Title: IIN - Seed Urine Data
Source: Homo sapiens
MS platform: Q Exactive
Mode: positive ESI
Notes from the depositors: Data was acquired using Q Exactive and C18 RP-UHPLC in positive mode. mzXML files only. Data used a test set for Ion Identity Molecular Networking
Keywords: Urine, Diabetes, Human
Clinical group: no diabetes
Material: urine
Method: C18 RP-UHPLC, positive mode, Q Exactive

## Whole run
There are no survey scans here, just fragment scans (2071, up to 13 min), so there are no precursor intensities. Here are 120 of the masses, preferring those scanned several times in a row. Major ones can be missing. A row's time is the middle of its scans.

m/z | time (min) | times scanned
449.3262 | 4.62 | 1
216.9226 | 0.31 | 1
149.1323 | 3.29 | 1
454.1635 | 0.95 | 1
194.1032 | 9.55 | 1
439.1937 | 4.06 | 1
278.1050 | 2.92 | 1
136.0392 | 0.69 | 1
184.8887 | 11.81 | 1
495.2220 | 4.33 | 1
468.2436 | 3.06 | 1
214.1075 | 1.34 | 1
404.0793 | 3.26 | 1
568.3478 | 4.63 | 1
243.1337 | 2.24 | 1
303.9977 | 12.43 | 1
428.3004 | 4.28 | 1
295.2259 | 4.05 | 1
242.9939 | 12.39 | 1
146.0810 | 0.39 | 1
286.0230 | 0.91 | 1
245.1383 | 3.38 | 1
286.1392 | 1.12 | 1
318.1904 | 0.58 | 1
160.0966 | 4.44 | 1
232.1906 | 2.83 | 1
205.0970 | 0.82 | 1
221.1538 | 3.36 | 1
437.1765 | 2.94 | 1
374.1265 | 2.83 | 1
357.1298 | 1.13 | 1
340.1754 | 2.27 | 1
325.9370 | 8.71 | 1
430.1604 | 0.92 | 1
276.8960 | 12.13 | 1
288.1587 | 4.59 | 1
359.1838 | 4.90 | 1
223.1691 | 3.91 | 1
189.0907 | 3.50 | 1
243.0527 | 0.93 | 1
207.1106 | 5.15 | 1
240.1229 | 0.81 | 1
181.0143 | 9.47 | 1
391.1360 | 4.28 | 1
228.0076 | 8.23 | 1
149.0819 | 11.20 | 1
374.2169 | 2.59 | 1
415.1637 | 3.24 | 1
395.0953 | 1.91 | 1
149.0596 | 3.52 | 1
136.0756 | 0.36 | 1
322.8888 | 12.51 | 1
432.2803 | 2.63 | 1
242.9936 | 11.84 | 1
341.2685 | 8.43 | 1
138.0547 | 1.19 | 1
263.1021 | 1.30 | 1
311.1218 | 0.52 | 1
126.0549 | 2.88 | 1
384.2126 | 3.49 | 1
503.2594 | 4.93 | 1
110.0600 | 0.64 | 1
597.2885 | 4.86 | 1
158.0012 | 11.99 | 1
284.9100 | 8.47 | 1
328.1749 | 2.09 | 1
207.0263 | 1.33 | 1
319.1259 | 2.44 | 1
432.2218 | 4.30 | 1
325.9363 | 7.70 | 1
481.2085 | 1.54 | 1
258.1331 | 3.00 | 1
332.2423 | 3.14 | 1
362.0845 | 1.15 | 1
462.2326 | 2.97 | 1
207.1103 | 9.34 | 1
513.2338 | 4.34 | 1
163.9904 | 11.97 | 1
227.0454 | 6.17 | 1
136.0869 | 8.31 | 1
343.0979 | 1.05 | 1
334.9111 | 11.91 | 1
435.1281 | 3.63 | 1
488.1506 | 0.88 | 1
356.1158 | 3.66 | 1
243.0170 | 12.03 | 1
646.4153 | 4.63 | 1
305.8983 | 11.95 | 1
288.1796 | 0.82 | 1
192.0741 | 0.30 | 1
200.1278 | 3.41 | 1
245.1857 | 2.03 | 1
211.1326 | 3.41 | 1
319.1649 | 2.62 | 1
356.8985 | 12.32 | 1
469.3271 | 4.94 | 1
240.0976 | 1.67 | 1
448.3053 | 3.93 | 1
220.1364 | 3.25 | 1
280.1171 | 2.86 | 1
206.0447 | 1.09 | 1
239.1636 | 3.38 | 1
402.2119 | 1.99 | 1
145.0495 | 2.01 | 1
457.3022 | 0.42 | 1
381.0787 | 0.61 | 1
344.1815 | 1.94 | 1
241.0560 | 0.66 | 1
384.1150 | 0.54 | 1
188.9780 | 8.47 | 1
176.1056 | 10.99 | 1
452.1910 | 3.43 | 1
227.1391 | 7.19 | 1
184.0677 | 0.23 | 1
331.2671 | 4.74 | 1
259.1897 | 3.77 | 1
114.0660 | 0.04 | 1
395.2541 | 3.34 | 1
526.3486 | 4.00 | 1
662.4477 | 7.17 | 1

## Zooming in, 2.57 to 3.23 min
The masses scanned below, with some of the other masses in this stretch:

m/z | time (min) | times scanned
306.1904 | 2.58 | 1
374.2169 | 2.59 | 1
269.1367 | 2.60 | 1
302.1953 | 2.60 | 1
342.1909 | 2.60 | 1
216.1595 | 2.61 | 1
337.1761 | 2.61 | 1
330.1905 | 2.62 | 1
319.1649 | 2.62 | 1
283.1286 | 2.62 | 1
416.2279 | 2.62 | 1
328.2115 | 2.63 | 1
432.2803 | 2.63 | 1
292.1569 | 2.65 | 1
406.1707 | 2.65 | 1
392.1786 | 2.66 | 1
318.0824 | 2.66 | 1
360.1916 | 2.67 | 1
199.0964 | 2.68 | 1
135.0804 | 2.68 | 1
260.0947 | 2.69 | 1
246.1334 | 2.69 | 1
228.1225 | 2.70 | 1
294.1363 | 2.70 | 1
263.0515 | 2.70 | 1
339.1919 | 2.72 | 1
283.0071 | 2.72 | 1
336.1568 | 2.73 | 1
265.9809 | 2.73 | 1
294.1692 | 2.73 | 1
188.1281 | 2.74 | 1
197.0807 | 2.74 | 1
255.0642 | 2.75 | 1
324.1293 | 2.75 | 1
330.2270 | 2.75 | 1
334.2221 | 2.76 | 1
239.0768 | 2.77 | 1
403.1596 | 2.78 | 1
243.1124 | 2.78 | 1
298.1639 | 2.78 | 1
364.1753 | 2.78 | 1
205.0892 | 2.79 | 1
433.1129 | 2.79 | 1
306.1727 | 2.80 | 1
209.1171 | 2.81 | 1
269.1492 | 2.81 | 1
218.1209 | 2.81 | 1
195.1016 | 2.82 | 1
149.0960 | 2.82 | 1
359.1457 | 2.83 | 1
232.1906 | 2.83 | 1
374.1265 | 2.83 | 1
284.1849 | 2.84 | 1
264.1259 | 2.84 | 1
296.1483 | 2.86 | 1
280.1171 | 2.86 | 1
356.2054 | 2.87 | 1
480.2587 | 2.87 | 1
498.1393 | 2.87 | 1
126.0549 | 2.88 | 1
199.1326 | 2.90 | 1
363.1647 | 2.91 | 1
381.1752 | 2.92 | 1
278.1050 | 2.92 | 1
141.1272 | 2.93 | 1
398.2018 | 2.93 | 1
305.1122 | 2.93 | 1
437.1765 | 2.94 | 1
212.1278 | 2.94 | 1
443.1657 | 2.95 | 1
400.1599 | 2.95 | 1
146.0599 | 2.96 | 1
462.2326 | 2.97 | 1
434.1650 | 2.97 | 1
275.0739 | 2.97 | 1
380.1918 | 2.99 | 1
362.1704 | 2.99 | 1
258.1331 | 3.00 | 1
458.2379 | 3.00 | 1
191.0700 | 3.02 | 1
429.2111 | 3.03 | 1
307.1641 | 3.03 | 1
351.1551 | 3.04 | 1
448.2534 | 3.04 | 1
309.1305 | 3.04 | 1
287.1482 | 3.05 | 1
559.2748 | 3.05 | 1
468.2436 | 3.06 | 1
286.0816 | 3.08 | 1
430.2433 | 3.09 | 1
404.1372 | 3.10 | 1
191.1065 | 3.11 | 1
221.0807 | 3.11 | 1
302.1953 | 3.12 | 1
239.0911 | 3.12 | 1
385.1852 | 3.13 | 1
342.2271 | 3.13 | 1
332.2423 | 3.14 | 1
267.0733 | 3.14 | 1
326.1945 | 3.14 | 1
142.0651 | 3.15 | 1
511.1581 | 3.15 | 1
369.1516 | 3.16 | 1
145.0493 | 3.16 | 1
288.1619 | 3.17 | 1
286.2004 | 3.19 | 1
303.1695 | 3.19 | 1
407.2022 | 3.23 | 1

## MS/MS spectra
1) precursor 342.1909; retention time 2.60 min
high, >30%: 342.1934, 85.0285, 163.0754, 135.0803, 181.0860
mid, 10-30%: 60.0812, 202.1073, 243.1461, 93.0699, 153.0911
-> [M+H]+ of CAR 10:3;O2, C17H27NO6 (rule-based lipid annotation).
Peak formulas, by exact mass: m/z 342.1934 precursor | m/z 202.1073 C9H16NO4+ (loss of C8H12O2) | m/z 181.0860 C10H13O3+ (loss of C7H15NO3) | m/z 163.0754 C10H11O2+ (loss of C7H17NO4) | m/z 153.0911 C9H13O2+ (loss of C8H15NO4) | m/z 135.0803 C9H11O+ | m/z 93.0699 C7H9+ | m/z 85.0285 C4H5O2+ | m/z 60.0812 C3H10N+

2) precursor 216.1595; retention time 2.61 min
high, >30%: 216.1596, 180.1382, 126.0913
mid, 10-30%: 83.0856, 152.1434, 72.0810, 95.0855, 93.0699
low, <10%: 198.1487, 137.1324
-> The ion is C11H22NO3+. Confidence 1.00.
Peak formulas, by exact mass: m/z 216.1596 precursor | m/z 198.1487 C11H20NO2+ (loss of H2O) | m/z 180.1382 C11H18NO+ (loss of 2 H2O) | m/z 152.1434 C10H18N+ (loss of CH2O2 + H2O) | m/z 137.1324 C10H17+ (loss of CH5NO3) | m/z 126.0913 C7H12NO+ (loss of C4H10O2) | m/z 95.0855 C7H11+ (loss of C4H11NO3) | m/z 93.0699 C7H9+ | m/z 83.0856 C6H11+ (loss of C5H11NO3) | m/z 72.0810 C4H10N+ (loss of C7H12O3)

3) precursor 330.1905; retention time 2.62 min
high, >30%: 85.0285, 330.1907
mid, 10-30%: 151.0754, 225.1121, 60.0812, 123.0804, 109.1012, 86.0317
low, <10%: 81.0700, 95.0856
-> [M+H]+ of CAR 9:2;O2, C16H27NO6 (rule-based lipid annotation).
Peak formulas, by exact mass: m/z 330.1907 precursor | m/z 225.1121 C12H17O4+ (loss of C4H11NO2) | m/z 151.0754 C9H11O2+ (loss of C7H17NO4) | m/z 123.0804 C8H11O+ | m/z 109.1012 C8H13+ | m/z 95.0856 C7H11+ | m/z 85.0285 C4H5O2+ | m/z 81.0700 C6H9+ | m/z 60.0812 C3H10N+

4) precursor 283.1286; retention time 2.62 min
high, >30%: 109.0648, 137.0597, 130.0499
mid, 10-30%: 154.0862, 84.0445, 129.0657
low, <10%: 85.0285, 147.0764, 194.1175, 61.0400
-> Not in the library, but it fragments like a known compound (CC=CC=CC(=O)NC(CCC(N)=O)C(=O)O) offset by +42.0106 = +C2H2O. Likely C13H18N2O5, observed as [M+H]+. The formula is firmer than the structure.
Peak formulas, by exact mass: m/z 154.0862 C8H12NO2+ (loss of C5H7NO3) | m/z 147.0764 C5H11N2O3+ (loss of C8H8O2) | m/z 137.0597 C8H9O2+ (loss of C5H10N2O3) | m/z 130.0499 C5H8NO3+ (loss of C8H11NO2) | m/z 129.0657 C5H9N2O2+ (loss of C8H10O3) | m/z 109.0648 C7H9O+ (loss of C6H10N2O4) | m/z 85.0285 C4H5O2+ (loss of C9H14N2O3) | m/z 84.0445 C4H6NO+ (loss of C9H13NO4)

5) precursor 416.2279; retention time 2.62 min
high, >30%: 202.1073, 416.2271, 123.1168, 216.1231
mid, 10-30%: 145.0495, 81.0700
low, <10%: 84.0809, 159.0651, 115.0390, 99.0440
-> C20H34NO8+; most likely C20H33NO8 as [M+H]+. No structure assigned. Confidence 0.94.
Possible structures for C20H33NO8 [M+H]+ (probability): COC(=O)CCC(=O)OC1CC(C)(C)N(CCOC(=O)CCC(=O)O)C(C)(C)C1 (in silico) 21% | other 79%
Peak formulas, by exact mass: m/z 416.2271 precursor | m/z 216.1231 C10H18NO4+ | m/z 202.1073 C9H16NO4+ | m/z 159.0651 C7H11O4+ | m/z 145.0495 C6H9O4+ | m/z 123.1168 C9H15+ | m/z 115.0390 C5H7O3+ | m/z 99.0440 C5H7O2+ | m/z 84.0809 C5H10N+ | m/z 81.0700 C6H9+

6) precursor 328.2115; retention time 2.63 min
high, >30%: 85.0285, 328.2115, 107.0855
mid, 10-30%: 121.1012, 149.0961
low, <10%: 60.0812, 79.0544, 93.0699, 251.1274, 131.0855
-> Lipid: CAR 10:2;O (C17H29NO5, [M+H]+). Only the carbons, unsaturation and extra oxygens of the chain are known.
Peak formulas, by exact mass: m/z 328.2115 precursor | m/z 251.1274 C14H19O4+ | m/z 149.0961 C10H13O+ (loss of C7H17NO4) | m/z 131.0855 C10H11+ | m/z 121.1012 C9H13+ | m/z 107.0855 C8H11+ | m/z 93.0699 C7H9+ | m/z 85.0285 C4H5O2+ | m/z 79.0544 C6H7+ | m/z 60.0812 C3H10N+

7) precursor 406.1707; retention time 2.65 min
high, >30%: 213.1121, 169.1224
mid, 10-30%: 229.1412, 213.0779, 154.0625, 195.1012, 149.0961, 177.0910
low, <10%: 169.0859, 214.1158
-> C17H28NO10+; most likely C17H24O10 as [M+NH4]+. No structure assigned. Confidence 0.97.
Peak formulas, by exact mass: m/z 213.1121 C11H17O4+ (loss of C6H11NO6) | m/z 213.0779 C13H11NO2+• | m/z 195.1012 C11H15O3+ | m/z 177.0910 C11H13O2+ | m/z 169.1224 C10H17O2+ | m/z 169.0859 C9H13O3+ | m/z 154.0625 C8H10O3+• | m/z 149.0961 C10H13O+

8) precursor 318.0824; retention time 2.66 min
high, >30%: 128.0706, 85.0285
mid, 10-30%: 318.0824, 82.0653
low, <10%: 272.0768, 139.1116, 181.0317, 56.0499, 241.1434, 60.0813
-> Formula candidates: C12H16NO9+ 0.64; C13H20NO4S2+ 0.15. Under C12H16NO9+: assigned ions: 272.0768 C11H14NO7+, 139.1116 C9H15O+, 128.0706 C6H10NO2+, 85.0285 C4H5O2+, 82.0653 C5H8N+, 60.0813 C3H10N+, 56.0499 C3H6N+. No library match.

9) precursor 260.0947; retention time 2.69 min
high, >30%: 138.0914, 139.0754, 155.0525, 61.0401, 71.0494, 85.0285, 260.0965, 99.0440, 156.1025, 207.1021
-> C11H18NO4S+; most likely C11H17NO4S as [M+H]+. No structure assigned. Confidence 0.81.
Peak formulas, by exact mass: m/z 260.0965 precursor | m/z 156.1025 C8H14NO2+ (loss of C3H4O2S) | m/z 155.0525 C8H11OS+ (loss of C3H7NO3) | m/z 139.0754 C8H11O2+ (loss of C3H7NO2S) | m/z 138.0914 C8H12NO+ (loss of C3H6O3S) | m/z 99.0440 C5H7O2+ (loss of C6H11NO2S) | m/z 85.0285 C4H5O2+ (loss of C7H13NO2S) | m/z 71.0494 C4H7O+ (loss of C7H11NO3S)

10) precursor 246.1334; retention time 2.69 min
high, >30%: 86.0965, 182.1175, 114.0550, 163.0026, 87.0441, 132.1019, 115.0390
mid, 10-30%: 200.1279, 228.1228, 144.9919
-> C11H20NO5+; most likely C11H19NO5 as [M+H]+. No structure assigned. Confidence 0.98.
Possible structures for C11H19NO5 [M+H]+ (probability): 2-(4-carboxybutanoylamino)-3-methylpentanoic acid, CCC(C)C(NC(=O)CCCC(=O)O)C(=O)O 16% | other 84%
Peak formulas, by exact mass: m/z 228.1228 C11H18NO4+ (loss of H2O) | m/z 200.1279 C10H18NO3+ (loss of CH2O2) | m/z 182.1175 C10H16NO2+ (loss of CH2O2 + H2O) | m/z 132.1019 C6H14NO2+ (loss of C5H6O3) | m/z 115.0390 C5H7O3+ (loss of C6H13NO2) | m/z 114.0550 C5H8NO2+ (loss of C6H12O3) | m/z 87.0441 C4H7O2+ (loss of C7H13NO3) | m/z 86.0965 C5H12N+ (loss of C6H8O5)

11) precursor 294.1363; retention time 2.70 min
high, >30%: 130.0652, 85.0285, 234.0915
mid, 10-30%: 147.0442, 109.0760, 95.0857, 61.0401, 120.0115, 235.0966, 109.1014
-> C12H24NO5S+; most likely C12H23NO5S as [M+H]+. No structure assigned. A better scan would help confirm this. Confidence 0.80.
Peak formulas, by exact mass: m/z 147.0442 C9H7O2+ | m/z 130.0652 C9H8N+ | m/z 120.0115 C3H6NO2S+ (loss of C9H18O3) | m/z 109.1014 C8H13+ (loss of C4H11NO5S) | m/z 95.0857 C7H11+ (loss of C5H13NO5S) | m/z 85.0285 C4H5O2+

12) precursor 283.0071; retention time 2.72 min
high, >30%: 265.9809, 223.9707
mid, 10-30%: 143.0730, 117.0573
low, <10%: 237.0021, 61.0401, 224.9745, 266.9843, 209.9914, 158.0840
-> Tentatively 5-Bromo-tryptophan, NC(Cc1c[nH]c2ccc(Br)cc12)C(=O)O or a related isomer (C11H11BrN2O2, [M+H]+). Confidence 0.51. Likely class: Indoles and derivatives.
Possible structures for C11H11BrN2O2 [M+H]+ (probability): 5-Bromo-tryptophan, NC(Cc1c[nH]c2ccc(Br)cc12)C(=O)O 22% | 2-amino-3-(6-bromo-1H-indol-3-yl)propanoic acid, NC(Cc1c[nH]c2cc(Br)ccc12)C(=O)O 18% | other 60%
Peak formulas, by exact mass: m/z 265.9809 C11H9BrNO2+ (loss of NH3) | m/z 237.0021 C10H10BrN2+ (loss of CH2O2) | m/z 223.9707 C9H7BrNO+ (loss of C2H5NO) | m/z 209.9914 C9H9BrN+ (loss of C2H3NO2) | m/z 143.0730 C10H9N+• | m/z 117.0573 C8H7N+•

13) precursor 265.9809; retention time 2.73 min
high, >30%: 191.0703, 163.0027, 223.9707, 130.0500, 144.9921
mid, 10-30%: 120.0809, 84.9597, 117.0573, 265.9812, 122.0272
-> Appears at about the same time as scan 12, and the two masses fit one molecule, C11H11BrN2O2, as [M+H]+ there and [M+H-NH3]+ here. That would make the ion C11H9BrNO2+.

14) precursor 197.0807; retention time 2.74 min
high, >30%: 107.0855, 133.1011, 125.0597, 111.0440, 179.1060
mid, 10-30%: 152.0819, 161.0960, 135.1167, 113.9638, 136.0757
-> C10H13O4+; most likely C10H12O4 as [M+H]+. No structure assigned. Confidence 0.76.
Possible structures for C10H12O4 [M+H]+ (probability): Cantharidin, CC12C(=O)OC(=O)C1(C)C1CCC2O1 35% | CC12OC(=O)C3C4CC(C(O1)C4O)C32 7% | 1,2-dimethyl-4,10-dioxatricyclo[5.2.1.02,6]decane-3,5-dione, CC12CCC(O1)C1C(=O)OC(=O)C12C 4% | other 54%
Peak formulas, by exact mass: m/z 125.0597 C7H9O2+ (loss of C3H4O2) | m/z 111.0440 C6H7O2+ (loss of C4H6O2) | m/z 107.0855 C8H11+ (loss of C2H2O4)

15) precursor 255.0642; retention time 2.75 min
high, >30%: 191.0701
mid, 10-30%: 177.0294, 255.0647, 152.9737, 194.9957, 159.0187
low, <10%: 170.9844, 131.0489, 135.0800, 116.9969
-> Formula candidates: C10H12ClN4O2+ 0.66; C15H11O4+ 0.16. Top candidate: [M+H]+ of C10H11ClN4O2. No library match.

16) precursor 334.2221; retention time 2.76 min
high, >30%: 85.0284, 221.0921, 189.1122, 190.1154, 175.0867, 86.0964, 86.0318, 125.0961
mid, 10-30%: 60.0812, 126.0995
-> [M+H]+ of CAR 9:0;O2, C16H31NO6 (rule-based lipid annotation).
Peak formulas, by exact mass: m/z 189.1122 C9H17O4+ (loss of C7H15NO2) | m/z 125.0961 C8H13O+ | m/z 86.0964 C5H12N+ | m/z 85.0284 C4H5O2+ | m/z 60.0812 C3H10N+

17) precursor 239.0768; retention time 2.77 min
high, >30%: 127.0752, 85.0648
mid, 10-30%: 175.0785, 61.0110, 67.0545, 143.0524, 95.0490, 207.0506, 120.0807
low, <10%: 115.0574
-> Neutral losses: CH4O to 207.0506. Formula candidates: C9H19O3S2+ 0.72; C9H11N4O4+ 0.13; C8H15O8+ 0.11. Top candidate: [M+H]+ of C9H18O3S2. Under C9H19O3S2+: assigned product ions: 207.0506 C8H15O2S2+, 175.0785 C8H15O2S+, 143.0524 C7H11OS+, 127.0752 C7H11O2+, 115.0574 C6H11S+, 95.0490 C6H7O+, 85.0648 C5H9O+, 67.0545 C5H7+, 61.0110 C2H5S+. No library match.

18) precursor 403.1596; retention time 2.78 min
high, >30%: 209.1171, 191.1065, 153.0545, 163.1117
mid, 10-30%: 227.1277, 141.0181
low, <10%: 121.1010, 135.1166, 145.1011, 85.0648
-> C18H27O10+; most likely C18H26O10 as [M+H]+. No structure assigned. Confidence 0.96.
Peak formulas, by exact mass: m/z 227.1277 C12H19O4+ (loss of C6H8O6) | m/z 209.1171 C12H17O3+ (loss of C6H10O7) | m/z 191.1065 C12H15O2+ | m/z 163.1117 C11H15O+ | m/z 153.0545 C8H9O3+ | m/z 145.1011 C11H13+ | m/z 141.0181 C6H5O4+ | m/z 135.1166 C10H15+ | m/z 121.1010 C9H13+ | m/z 85.0648 C5H9O+

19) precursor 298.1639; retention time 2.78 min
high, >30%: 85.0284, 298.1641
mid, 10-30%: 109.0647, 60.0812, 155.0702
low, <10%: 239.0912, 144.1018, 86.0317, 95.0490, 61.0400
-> The ion is C15H24NO5+. Another ion of the same compound would help confirm this. Confidence 0.93.
Peak formulas, by exact mass: m/z 298.1641 precursor | m/z 239.0912 C12H15O5+ (loss of C3H9N) | m/z 155.0702 C8H11O3+ (loss of C7H13NO2) | m/z 144.1018 C7H14NO2+ (loss of C8H10O3) | m/z 109.0647 C7H9O+ (loss of C8H15NO4) | m/z 85.0284 C4H5O2+ | m/z 60.0812 C3H10N+

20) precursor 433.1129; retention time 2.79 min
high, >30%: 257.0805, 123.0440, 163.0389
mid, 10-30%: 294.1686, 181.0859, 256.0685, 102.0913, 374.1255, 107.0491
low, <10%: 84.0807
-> The ion is C21H21O10+. Confidence 0.98.
Peak formulas, by exact mass: m/z 257.0805 C15H13O4+ (loss of C6H8O6) | m/z 181.0859 C10H13O3+ | m/z 163.0389 C9H7O3+ | m/z 123.0440 C7H7O2+ | m/z 107.0491 C7H7O+

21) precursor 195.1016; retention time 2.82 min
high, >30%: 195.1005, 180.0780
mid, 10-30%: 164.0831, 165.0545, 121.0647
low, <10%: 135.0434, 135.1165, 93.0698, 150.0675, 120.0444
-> Fragments with one fitting formula: 135.1165 C10H15+, 121.0647 C8H9O+, 93.0698 C7H9+. Formula: undetermined. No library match.

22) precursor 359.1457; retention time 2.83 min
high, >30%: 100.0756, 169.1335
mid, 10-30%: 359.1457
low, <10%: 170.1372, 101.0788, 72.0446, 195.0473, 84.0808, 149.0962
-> Tentative composition C18H24NaO6+. Another ion of the same compound would help confirm this. Some main peaks are unassigned, so the spectrum may be mixed.

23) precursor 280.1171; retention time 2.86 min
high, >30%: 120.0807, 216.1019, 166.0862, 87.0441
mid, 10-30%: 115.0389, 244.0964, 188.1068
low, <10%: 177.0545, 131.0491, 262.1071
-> C14H18NO5+; most likely C14H17NO5 as [M+H]+. No structure assigned. Confidence 0.97. Likely class: Carboxylic acids and derivatives.
Possible structures for C14H17NO5 [M+H]+ (probability): 5-[[(1S)-1-carboxy-2-phenylethyl]amino]-5-oxopentanoic acid, O=C(O)CCCC(=O)NC(Cc1ccccc1)C(=O)O 14% | CC(CC(=O)NC(Cc1ccccc1)C(=O)O)C(=O)O (in silico) 4% | CC(CC(=O)O)C(=O)NC(Cc1ccccc1)C(=O)O (in silico) 4% | other 78%
Peak formulas, by exact mass: m/z 262.1071 C14H16NO4+ (loss of H2O) | m/z 244.0964 C14H14NO3+ (loss of 2 H2O) | m/z 216.1019 C13H14NO2+ (loss of CH2O2 + H2O) | m/z 188.1068 C12H14NO+ (loss of C2H4O4) | m/z 177.0545 C10H9O3+ (loss of C4H9NO2) | m/z 166.0862 C9H12NO2+ (loss of C5H6O3) | m/z 131.0491 C9H7O+ (loss of C5H11NO4) | m/z 120.0807 C8H10N+ (loss of C6H8O5) | m/z 115.0389 C5H7O3+ (loss of C9H11NO2) | m/z 87.0441 C4H7O2+ (loss of C10H11NO3)

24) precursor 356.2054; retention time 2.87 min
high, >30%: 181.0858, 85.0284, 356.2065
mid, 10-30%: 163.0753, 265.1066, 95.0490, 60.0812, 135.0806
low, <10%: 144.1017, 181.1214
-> acylcarnitine; CAR 11:3;O2; C18H29NO6; [M+H]+.
Peak formulas, by exact mass: m/z 356.2065 precursor | m/z 181.1214 C11H17O2+ (loss of C7H13NO4) | m/z 181.0858 C10H13O3+ (loss of C8H17NO3) | m/z 163.0753 C10H11O2+ (loss of C8H19NO4) | m/z 144.1017 C7H14NO2+ | m/z 135.0806 C9H11O+ | m/z 95.0490 C6H7O+ | m/z 85.0284 C4H5O2+ | m/z 60.0812 C3H10N+

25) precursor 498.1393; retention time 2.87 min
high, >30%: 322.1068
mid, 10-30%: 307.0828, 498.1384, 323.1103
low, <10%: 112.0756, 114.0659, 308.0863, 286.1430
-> Tentative composition C25H24NO10+. Confidence 0.60.
Possible structures for C25H24NO10 [M]+ (probability): COc1ccc2cc3[n+](cc2c1OC1OC(C(=O)O)C(O)C(O)C1O)CCc1cc2c(cc1-3)OCO2 27% | COc1c(OC2OC(C(=O)O)C(O)C(O)C2O)ccc2cc3[n+](cc12)CCc1cc2c(cc1-3)OCO2 6% | other 67%
Peak formulas, by exact mass: m/z 498.1384 precursor | m/z 322.1068 C19H16NO4+ (loss of C6H8O6) | m/z 307.0828 C18H13NO4+• | m/z 112.0756 C6H10NO+

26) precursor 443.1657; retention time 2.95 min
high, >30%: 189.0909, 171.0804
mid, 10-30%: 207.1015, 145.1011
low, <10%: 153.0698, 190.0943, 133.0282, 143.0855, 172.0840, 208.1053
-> Formula candidates: C19H27N2O10+ 0.69. Top candidate: [M+H]+ of C19H26N2O10. Under C19H27N2O10+: fragment formulas: 207.1015 C12H15O3+, 189.0909 C12H13O2+, 171.0804 C12H11O+, 153.0698 C12H9+, 145.1011 C11H13+, 143.0855 C11H11+, 133.0282 C8H5O2+. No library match.

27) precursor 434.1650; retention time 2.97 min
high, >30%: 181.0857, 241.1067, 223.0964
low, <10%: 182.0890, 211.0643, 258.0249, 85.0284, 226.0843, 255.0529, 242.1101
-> C18H28NO11+; most likely C18H24O11 as [M+NH4]+. No structure assigned. Confidence 0.98.
Peak formulas, by exact mass: m/z 258.0249 C9H8NO8+ (loss of C9H20O3) | m/z 241.1067 C12H17O5+ (loss of C6H11NO6) | m/z 223.0964 C12H15O4+ | m/z 181.0857 C10H13O3+

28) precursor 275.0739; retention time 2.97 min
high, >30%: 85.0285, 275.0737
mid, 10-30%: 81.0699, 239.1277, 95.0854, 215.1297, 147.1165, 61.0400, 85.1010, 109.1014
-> Fragments with one fitting formula: 95.0854 C7H11+, 85.0285 C4H5O2+, 81.0699 C6H9+. Formula: undetermined. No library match.

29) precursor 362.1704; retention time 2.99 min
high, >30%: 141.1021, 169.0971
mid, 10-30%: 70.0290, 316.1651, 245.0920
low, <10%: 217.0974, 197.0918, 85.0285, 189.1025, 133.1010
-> Best formula C18H23N3O5 as [M+H]+; not identified further.
Peak formulas, by exact mass: m/z 316.1651 C17H22N3O3+ (loss of CH2O2) | m/z 245.0920 C13H13N2O3+ (loss of C5H11NO2) | m/z 217.0974 C12H13N2O2+ (loss of C6H11NO3) | m/z 197.0918 C9H13N2O3+ (loss of C9H11NO2) | m/z 189.1025 C11H13N2O+ (loss of C7H11NO4) | m/z 169.0971 C8H13N2O2+ (loss of C10H11NO3) | m/z 141.1021 C7H13N2O+ | m/z 133.1010 C10H13+ | m/z 85.0285 C4H5O2+ | m/z 70.0290 C3H4NO+

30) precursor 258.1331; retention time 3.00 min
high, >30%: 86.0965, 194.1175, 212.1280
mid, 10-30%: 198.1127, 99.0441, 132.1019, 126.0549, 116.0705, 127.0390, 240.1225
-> C12H20NO5+; most likely C12H19NO5 as [M+H]+. No structure assigned. Confidence 0.92.
Possible structures for C12H19NO5 [M+H]+ (probability): 2-[[(E)-hept-2-enoyl]amino]pentanedioic acid, CCCCC=CC(=O)NC(CCC(=O)O)C(=O)O 18% | CCC(C)C(NC(=O)CC=CCC(=O)O)C(=O)O (in silico) 3% | other 79%
Peak formulas, by exact mass: m/z 240.1225 C12H18NO4+ (loss of H2O) | m/z 212.1280 C11H18NO3+ (loss of CH2O2) | m/z 198.1127 C10H16NO3+ (loss of C2H4O2) | m/z 194.1175 C11H16NO2+ (loss of CH2O2 + H2O) | m/z 132.1019 C6H14NO2+ (loss of C6H6O3) | m/z 127.0390 C6H7O3+ (loss of C6H13NO2) | m/z 126.0549 C6H8NO2+ (loss of C6H12O3) | m/z 116.0705 C5H10NO2+ (loss of C7H10O3) | m/z 99.0441 C5H7O2+ (loss of C7H13NO3) | m/z 86.0965 C5H12N+ (loss of C7H8O5)

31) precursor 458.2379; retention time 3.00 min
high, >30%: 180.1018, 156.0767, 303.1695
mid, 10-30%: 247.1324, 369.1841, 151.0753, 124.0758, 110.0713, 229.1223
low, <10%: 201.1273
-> Fragments with one fitting formula: 156.0767 C6H10N3O2+, 124.0758 C7H10NO+, 110.0713 C5H8N3+. Formula: undetermined. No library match.

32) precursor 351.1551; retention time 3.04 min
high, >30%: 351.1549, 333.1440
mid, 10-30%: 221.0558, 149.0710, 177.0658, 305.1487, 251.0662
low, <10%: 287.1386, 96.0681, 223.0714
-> The ion is C17H23N2O6+. Confidence 0.98.
Peak formulas, by exact mass: m/z 351.1549 precursor | m/z 333.1440 C17H21N2O5+ (loss of H2O) | m/z 305.1487 C16H21N2O4+ (loss of CH2O2) | m/z 287.1386 C16H19N2O3+ (loss of CH2O2 + H2O) | m/z 251.0662 C11H11N2O5+ (loss of C6H12O) | m/z 223.0714 C10H11N2O4+ (loss of C7H12O2) | m/z 221.0558 C10H9N2O4+ (loss of C7H14O2) | m/z 177.0658 C9H9N2O2+ (loss of C8H14O4) | m/z 149.0710 C8H9N2O+

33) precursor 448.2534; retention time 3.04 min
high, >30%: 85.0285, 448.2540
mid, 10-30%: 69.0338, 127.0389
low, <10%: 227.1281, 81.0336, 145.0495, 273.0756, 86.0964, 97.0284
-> The ion is C21H38NO9+. Confidence 0.99.
Peak formulas, by exact mass: m/z 448.2540 precursor | m/z 227.1281 C12H19O4+ | m/z 145.0495 C6H9O4+ | m/z 127.0389 C6H7O3+ | m/z 97.0284 C5H5O2+ | m/z 86.0964 C5H12N+ | m/z 85.0285 C4H5O2+ | m/z 81.0336 C5H5O+ | m/z 69.0338 C4H5O+

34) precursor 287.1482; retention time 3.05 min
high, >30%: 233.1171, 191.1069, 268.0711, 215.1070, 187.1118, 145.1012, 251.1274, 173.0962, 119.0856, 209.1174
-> C14H23O6+; most likely C14H22O6 as [M+H]+. No structure assigned. Confidence 0.89.
Peak formulas, by exact mass: m/z 251.1274 C14H19O4+ (loss of 2 H2O) | m/z 233.1171 C14H17O3+ (loss of 3 H2O) | m/z 215.1070 C14H15O2+ | m/z 209.1174 C12H17O3+ (loss of C2H6O3) | m/z 191.1069 C12H15O2+ | m/z 187.1118 C13H15O+ | m/z 173.0962 C12H13O+ | m/z 145.1012 C11H13+ | m/z 119.0856 C9H11+ (loss of C5H12O6)

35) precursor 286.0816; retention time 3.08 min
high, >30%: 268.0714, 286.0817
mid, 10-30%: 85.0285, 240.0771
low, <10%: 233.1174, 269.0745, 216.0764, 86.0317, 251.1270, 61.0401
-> C14H12N3O4+; most likely C14H11N3O4 as [M+H]+. No structure assigned. Confidence 0.77.
Peak formulas, by exact mass: m/z 286.0817 precursor | m/z 268.0714 C14H10N3O3+ (loss of H2O) | m/z 240.0771 C13H10N3O2+ (loss of CH2O2) | m/z 216.0764 C11H10N3O2+ (loss of C3H2O2) | m/z 85.0285 C4H5O2+

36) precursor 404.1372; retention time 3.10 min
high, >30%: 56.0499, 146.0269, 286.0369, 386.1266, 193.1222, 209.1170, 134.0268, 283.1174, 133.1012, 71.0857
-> Neutral losses: H2O to 386.1266. Formula candidates: C17H26NO8S+ 0.58. Under C17H26NO8S+: fragments: 386.1266 C17H24NO7S+, 286.0369 C11H12NO6S+, 283.1174 C14H19O6+, 209.1170 C12H17O3+, 193.1222 C12H17O2+, 146.0269 C5H8NO2S+, 134.0268 C4H8NO2S+, 133.1012 C10H13+, 71.0857 C5H11+, 56.0499 C3H6N+. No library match.

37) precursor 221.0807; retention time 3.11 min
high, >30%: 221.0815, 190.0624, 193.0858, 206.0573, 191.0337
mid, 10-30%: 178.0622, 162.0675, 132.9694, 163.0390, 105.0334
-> The ion is C12H13O4+. Confidence 1.00.
Peak formulas, by exact mass: m/z 221.0815 precursor | m/z 206.0573 C11H10O4+• | m/z 193.0858 C11H13O3+ (loss of CO) | m/z 191.0337 C10H7O4+ (loss of C2H6) | m/z 190.0624 C11H10O3+• | m/z 178.0622 C10H10O3+• | m/z 163.0390 C9H7O3+ (loss of C3H6O) | m/z 162.0675 C10H10O2+• | m/z 105.0334 C7H5O+ (loss of C5H8O3)

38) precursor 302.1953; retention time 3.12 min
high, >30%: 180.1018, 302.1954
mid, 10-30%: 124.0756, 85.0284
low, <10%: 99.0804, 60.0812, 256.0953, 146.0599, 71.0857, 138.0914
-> Tentative composition C15H28NO5+. Some main peaks are unassigned, so the spectrum may be mixed.

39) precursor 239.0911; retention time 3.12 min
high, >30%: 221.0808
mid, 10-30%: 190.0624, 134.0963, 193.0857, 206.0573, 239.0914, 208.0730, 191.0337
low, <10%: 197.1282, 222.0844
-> Formula C12H14O5, ion [M+H]+. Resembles 3,4,5-Trimethoxycinnamic acid (COc1cc(C=CC(=O)O)cc(OC)c1OC) but not peak for peak; possibly an isomer.
Peak formulas, by exact mass: m/z 239.0914 precursor | m/z 221.0808 C12H13O4+ (loss of H2O) | m/z 208.0730 C11H12O4+• | m/z 206.0573 C11H10O4+• | m/z 193.0857 C11H13O3+ (loss of CH2O2) | m/z 191.0337 C10H7O4+ | m/z 190.0624 C11H10O3+•

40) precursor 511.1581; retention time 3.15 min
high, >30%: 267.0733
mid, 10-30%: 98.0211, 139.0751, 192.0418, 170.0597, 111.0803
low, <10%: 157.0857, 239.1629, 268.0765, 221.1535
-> The ion is C26H24N4NaO6+. Confidence 0.92.
Peak formulas, by exact mass: m/z 192.0418 C11H7NNaO+ | m/z 170.0597 C11H8NO+ | m/z 157.0857 C8H13O3+ | m/z 139.0751 C8H11O2+ | m/z 111.0803 C7H11O+ | m/z 98.0211 C2H5NNaO2+

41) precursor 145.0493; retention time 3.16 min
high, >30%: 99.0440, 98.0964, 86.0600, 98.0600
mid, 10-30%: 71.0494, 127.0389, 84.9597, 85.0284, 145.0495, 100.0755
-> The ion is C6H9O4+.

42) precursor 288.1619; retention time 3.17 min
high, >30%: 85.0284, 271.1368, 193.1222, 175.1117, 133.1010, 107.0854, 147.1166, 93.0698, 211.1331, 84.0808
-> Precursor ion composition C14H26NO3S+; no structure assigned.
Peak formulas, by exact mass: m/z 271.1368 C14H23O3S+ (loss of NH3) | m/z 211.1331 C12H19O3+ (loss of C2H7NS) | m/z 193.1222 C12H17O2+ | m/z 175.1117 C12H15O+ | m/z 147.1166 C11H15+ | m/z 133.1010 C10H13+ | m/z 107.0854 C8H11+ (loss of C6H15NO3S) | m/z 93.0698 C7H9+ (loss of C7H17NO3S) | m/z 85.0284 C4H5O2+ | m/z 84.0808 C5H10N+

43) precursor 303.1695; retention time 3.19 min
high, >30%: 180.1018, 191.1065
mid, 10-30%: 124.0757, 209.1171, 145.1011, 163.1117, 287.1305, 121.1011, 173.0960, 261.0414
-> The ion is C17H23N2O3+. Another ion of the same compound would help confirm this. Confidence 0.92.
Peak formulas, by exact mass: m/z 209.1171 C12H17O3+ (loss of C5H6N2) | m/z 191.1065 C12H15O2+ (loss of C5H8N2O) | m/z 180.1018 C10H14NO2+ (loss of C7H9NO) | m/z 173.0960 C12H13O+ (loss of C5H10N2O2) | m/z 163.1117 C11H15O+ (loss of C6H8N2O2) | m/z 145.1011 C11H13+ (loss of C6H10N2O3) | m/z 124.0757 C7H10NO+ (loss of C10H13NO2) | m/z 121.1011 C9H13+ (loss of C8H10N2O3)

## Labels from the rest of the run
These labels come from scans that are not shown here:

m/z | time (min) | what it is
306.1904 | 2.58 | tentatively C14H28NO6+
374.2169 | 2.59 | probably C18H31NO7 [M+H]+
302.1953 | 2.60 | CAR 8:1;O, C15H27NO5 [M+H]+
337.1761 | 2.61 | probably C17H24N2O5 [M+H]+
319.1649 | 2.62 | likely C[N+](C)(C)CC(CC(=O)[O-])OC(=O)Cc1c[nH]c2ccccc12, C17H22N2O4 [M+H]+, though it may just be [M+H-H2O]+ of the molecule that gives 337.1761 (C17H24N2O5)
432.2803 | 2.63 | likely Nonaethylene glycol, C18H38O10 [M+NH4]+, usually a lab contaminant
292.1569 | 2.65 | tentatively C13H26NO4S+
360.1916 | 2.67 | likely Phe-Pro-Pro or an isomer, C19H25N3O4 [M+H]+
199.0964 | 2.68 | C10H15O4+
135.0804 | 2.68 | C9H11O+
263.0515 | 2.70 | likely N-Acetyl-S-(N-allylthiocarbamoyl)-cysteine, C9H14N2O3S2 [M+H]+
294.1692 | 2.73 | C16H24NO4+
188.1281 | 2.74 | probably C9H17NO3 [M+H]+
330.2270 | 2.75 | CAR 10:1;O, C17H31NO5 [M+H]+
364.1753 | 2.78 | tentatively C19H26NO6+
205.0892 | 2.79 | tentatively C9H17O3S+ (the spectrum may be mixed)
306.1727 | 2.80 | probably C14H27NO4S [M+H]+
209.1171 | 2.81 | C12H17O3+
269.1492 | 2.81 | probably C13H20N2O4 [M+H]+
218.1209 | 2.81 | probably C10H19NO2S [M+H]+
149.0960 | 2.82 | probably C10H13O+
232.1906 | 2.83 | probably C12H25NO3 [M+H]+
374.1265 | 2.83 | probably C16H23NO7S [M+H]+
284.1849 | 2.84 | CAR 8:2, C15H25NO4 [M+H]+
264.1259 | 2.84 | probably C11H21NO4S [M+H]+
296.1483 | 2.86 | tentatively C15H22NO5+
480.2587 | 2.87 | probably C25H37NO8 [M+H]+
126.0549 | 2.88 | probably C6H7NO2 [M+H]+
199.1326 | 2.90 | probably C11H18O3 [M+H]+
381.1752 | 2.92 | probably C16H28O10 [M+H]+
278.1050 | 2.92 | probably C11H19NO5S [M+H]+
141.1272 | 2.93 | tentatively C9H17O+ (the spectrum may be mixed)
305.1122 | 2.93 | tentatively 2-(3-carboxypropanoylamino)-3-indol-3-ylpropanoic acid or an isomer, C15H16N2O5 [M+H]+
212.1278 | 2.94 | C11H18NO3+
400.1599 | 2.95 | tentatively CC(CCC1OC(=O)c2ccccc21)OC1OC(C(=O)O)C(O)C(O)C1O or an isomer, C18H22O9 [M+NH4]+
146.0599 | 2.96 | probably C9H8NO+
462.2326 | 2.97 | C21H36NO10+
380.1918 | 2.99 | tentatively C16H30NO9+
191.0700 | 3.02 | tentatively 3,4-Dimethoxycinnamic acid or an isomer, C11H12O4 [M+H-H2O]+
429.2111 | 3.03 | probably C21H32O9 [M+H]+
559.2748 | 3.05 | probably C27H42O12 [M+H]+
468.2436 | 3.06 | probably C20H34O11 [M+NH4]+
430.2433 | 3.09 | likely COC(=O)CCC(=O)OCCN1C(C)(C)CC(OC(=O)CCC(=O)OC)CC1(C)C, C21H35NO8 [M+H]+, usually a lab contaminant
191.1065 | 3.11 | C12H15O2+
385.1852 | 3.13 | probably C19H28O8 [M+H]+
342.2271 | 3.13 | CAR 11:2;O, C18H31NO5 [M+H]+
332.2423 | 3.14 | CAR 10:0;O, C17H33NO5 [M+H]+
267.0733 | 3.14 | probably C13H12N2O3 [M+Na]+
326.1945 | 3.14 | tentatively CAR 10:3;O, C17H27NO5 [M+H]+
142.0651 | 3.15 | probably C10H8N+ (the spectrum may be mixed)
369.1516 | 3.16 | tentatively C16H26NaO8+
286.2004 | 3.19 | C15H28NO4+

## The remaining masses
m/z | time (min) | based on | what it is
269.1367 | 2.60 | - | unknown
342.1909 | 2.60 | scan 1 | CAR 10:3;O2, C17H27NO6 [M+H]+
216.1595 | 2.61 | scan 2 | C11H22NO3+
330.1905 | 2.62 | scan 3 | CAR 9:2;O2, C16H27NO6 [M+H]+
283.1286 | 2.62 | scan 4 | probably C13H18N2O5 [M+H]+
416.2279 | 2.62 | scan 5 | probably C20H33NO8 [M+H]+
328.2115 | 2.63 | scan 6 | CAR 10:2;O, C17H29NO5 [M+H]+
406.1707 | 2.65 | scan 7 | probably C17H24O10 [M+NH4]+
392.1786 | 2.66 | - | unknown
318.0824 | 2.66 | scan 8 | unknown
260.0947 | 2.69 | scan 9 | probably C11H17NO4S [M+H]+
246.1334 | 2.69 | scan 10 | probably C11H19NO5 [M+H]+
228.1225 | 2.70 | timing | probably [M+H-H2O]+ of the molecule that gives 246.1334 (C11H19NO5)
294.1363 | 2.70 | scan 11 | probably C12H23NO5S [M+H]+
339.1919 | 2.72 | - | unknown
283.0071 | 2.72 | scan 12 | tentatively 5-Bromo-tryptophan or an isomer, C11H11BrN2O2 [M+H]+
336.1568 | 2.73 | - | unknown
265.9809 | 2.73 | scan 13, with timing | probably [M+H-NH3]+ of the molecule that gives 283.0071 (tentatively 5-Bromo-tryptophan or an isomer)
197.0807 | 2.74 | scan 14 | probably C10H12O4 [M+H]+
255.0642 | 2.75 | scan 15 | unknown
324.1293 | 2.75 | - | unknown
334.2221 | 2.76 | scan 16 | CAR 9:0;O2, C16H31NO6 [M+H]+
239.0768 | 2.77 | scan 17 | unknown
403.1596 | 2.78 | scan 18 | probably C18H26O10 [M+H]+
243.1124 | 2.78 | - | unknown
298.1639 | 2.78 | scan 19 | probably C15H24NO5+
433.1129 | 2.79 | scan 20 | C21H21O10+
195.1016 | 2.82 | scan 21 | unknown
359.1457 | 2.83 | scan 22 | tentatively C18H24NaO6+ (the spectrum may be mixed)
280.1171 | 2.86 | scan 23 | probably C14H17NO5 [M+H]+
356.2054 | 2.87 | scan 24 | CAR 11:3;O2, C18H29NO6 [M+H]+
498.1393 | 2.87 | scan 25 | tentatively C25H24NO10+
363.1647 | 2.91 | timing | probably [M+H-H2O]+ of the molecule that gives 381.1752 (C16H28O10)
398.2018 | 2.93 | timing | probably [M+NH4]+ of the molecule that gives 381.1752 (C16H28O10)
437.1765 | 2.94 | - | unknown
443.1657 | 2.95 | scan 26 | unknown
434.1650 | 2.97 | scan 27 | probably C18H24O11 [M+NH4]+
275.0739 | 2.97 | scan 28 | unknown
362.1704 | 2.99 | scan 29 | probably C18H23N3O5 [M+H]+
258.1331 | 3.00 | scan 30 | probably C12H19NO5 [M+H]+
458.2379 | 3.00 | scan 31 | unknown
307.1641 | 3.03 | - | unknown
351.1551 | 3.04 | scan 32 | C17H23N2O6+
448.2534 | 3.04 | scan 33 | C21H38NO9+
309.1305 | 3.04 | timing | probably [M+Na]+ of the molecule that gives 287.1482 (C14H22O6)
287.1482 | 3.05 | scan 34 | probably C14H22O6 [M+H]+
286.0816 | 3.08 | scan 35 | probably C14H11N3O4 [M+H]+
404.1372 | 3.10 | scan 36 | unknown
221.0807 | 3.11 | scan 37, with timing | probably [M+H-H2O]+ of the molecule that gives 239.0911 (tentatively 3,4,5-Trimethoxycinnamic acid or an isomer)
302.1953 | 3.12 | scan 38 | tentatively C15H28NO5+ (the spectrum may be mixed)
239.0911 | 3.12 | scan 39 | tentatively 3,4,5-Trimethoxycinnamic acid or an isomer, C12H14O5 [M+H]+
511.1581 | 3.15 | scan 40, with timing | probably [2M+Na]+ of the molecule that gives 267.0733 (C13H12N2O3)
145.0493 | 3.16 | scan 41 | probably C6H9O4+
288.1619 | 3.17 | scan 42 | C14H26NO3S+
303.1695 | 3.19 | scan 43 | probably C17H23N2O3+
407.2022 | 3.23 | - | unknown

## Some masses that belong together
- At 2.69 min, 2 masses probably come from one molecule, C11H19NO5: 246.1334 [M+H]+ and 228.1225 [M+H-H2O]+.
- At 2.72 min, 2 masses probably come from one molecule, tentatively 5-Bromo-tryptophan or an isomer (C11H11BrN2O2): 283.0071 [M+H]+ and 265.9809 [M+H-NH3]+.
- At 2.92 min, 3 masses probably come from one molecule, C16H28O10: 381.1752 [M+H]+, 398.2018 [M+NH4]+ and 363.1647 [M+H-H2O]+.
- At 3.05 min, 2 masses probably come from one molecule, C14H22O6: 287.1482 [M+H]+ and 309.1305 [M+Na]+.
- At 3.12 min, 2 masses probably come from one molecule, tentatively 3,4,5-Trimethoxycinnamic acid or an isomer (C12H14O5): 239.0911 [M+H]+ and 221.0807 [M+H-H2O]+.
- At 3.14 min, 2 masses probably come from one molecule, C13H12N2O3: 267.0733 [M+Na]+ and 511.1581 [2M+Na]+.